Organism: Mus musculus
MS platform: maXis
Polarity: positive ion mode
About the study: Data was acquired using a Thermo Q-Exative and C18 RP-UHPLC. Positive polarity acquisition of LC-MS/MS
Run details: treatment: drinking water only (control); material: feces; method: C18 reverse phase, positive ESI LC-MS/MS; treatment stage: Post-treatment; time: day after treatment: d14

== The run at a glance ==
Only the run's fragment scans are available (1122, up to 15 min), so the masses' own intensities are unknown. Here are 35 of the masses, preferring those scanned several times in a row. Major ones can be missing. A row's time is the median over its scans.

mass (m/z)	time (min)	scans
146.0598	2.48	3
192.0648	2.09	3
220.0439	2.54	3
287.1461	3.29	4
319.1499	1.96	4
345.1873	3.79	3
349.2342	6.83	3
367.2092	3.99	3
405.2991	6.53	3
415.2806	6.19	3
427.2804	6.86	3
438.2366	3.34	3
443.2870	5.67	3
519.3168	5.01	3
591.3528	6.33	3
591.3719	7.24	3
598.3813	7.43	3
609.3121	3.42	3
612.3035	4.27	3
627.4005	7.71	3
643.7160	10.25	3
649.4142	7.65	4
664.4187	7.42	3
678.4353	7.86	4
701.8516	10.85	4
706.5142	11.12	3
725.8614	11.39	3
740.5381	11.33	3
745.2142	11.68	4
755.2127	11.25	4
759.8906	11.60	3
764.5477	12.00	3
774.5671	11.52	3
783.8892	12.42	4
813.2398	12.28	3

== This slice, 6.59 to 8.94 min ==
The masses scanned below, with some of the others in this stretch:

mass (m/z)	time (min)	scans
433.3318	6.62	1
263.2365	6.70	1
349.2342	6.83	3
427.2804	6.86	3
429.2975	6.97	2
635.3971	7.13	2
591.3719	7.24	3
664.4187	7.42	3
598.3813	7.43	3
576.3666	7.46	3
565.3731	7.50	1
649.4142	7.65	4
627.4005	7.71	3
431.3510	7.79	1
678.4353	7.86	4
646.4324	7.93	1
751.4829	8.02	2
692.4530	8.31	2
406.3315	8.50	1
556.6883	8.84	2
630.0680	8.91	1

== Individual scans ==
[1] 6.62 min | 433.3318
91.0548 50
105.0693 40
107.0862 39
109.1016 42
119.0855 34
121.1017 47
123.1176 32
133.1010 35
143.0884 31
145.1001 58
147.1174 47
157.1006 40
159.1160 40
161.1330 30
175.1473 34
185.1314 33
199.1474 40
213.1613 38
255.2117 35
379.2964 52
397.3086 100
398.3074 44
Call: The ion is C27H45O4+. Class: Steroids and steroid derivatives.
Fragment ions:
  m/z 91.0548 C7H7+
  m/z 105.0693 C8H9+
  m/z 107.0862 C8H11+
  m/z 109.1016 C8H13+
  m/z 119.0855 C9H11+
  m/z 121.1017 C9H13+
  m/z 133.1010 C10H13+
  m/z 145.1001 C11H13+
  m/z 147.1174 C11H15+
  m/z 157.1006 C12H13+
  m/z 159.1160 C12H15+
  m/z 161.1330 C12H17+
  m/z 175.1473 C13H19+
  m/z 185.1314 C14H17+
  m/z 199.1474 C15H19+
  m/z 379.2964 C27H39O+ (3 H2O lost)
  m/z 397.3086 C27H41O2+ (2 H2O lost)

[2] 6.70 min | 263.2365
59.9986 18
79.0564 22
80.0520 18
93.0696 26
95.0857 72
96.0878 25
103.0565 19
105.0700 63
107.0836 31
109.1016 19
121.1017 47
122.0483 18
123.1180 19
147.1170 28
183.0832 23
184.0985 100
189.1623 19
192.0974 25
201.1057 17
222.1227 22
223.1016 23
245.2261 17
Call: Ion formula probably C18H31O+. Much of the strong signal is not assigned to this ion.

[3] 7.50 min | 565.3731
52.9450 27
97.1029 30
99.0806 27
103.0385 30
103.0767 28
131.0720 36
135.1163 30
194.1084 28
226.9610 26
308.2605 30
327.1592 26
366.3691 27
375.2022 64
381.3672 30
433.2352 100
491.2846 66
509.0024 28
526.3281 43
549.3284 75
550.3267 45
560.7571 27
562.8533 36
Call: By mass alone: 135.1163 C10H15+, 103.0385 C4H7O3+, 99.0806 C6H11O+.

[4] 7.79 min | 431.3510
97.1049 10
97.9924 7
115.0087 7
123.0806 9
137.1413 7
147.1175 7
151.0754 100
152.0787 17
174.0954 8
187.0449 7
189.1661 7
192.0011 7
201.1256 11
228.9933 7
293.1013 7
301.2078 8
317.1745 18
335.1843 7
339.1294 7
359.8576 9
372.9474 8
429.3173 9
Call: The ion is C28H47O3+.
Fragment ions:
  m/z 123.0806 C8H11O+
  m/z 151.0754 C9H11O2+

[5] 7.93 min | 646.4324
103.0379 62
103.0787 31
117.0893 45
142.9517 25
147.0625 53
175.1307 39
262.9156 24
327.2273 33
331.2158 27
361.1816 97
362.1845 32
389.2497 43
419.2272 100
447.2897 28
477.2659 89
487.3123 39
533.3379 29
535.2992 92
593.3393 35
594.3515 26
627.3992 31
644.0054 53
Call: By mass alone: 103.0379 C4H7O3+.

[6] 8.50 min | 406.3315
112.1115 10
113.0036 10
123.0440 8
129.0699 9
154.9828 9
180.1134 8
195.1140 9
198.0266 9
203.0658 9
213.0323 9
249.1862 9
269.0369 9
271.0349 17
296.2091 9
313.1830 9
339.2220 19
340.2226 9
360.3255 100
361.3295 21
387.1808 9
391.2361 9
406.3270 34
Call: The ion is C25H44NO3+.
Fragment ions:
  m/z 112.1115 C7H14N+
  m/z 123.0440 C7H7O2+
  m/z 129.0699 C10H9+
  m/z 360.3255 C24H42NO+ (CH2O2 lost)
  m/z 406.3270 precursor

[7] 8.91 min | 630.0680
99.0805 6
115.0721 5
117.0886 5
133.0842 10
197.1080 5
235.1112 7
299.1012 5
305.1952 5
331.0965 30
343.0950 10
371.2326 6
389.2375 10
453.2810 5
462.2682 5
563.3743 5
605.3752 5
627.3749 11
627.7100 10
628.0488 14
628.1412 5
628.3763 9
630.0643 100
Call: By mass alone: 99.0805 C6H11O+.

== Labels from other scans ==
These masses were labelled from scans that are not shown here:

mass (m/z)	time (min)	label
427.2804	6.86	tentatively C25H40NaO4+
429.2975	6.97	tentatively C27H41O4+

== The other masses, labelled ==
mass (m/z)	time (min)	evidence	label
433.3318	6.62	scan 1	C27H45O4+
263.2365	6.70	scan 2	tentatively C18H31O+ (the spectrum may be mixed)
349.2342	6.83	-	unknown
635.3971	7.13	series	likely an ethoxylated polymer, one of a series 44.026 Da apart in neutral mass
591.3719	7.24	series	likely an ethoxylated polymer, one of a series 44.026 Da apart in neutral mass
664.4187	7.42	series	likely an ethoxylated polymer, one of a series 44.026 Da apart in neutral mass
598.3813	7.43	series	likely an ethoxylated polymer, one of a series 44.026 Da apart in neutral mass
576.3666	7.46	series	likely an ethoxylated polymer, one of a series 44.026 Da apart in neutral mass
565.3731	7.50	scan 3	unknown
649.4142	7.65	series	likely an ethoxylated polymer, one of a series 44.026 Da apart in neutral mass
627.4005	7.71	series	likely an ethoxylated polymer, one of a series 44.026 Da apart in neutral mass
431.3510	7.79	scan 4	C28H47O3+
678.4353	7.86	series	likely an ethoxylated polymer, one of a series 44.026 Da apart in neutral mass
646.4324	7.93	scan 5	unknown
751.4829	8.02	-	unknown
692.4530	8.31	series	likely an ethoxylated polymer, one of a series 44.026 Da apart in neutral mass
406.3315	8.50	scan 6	C25H44NO3+
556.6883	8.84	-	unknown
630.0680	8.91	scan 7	unknown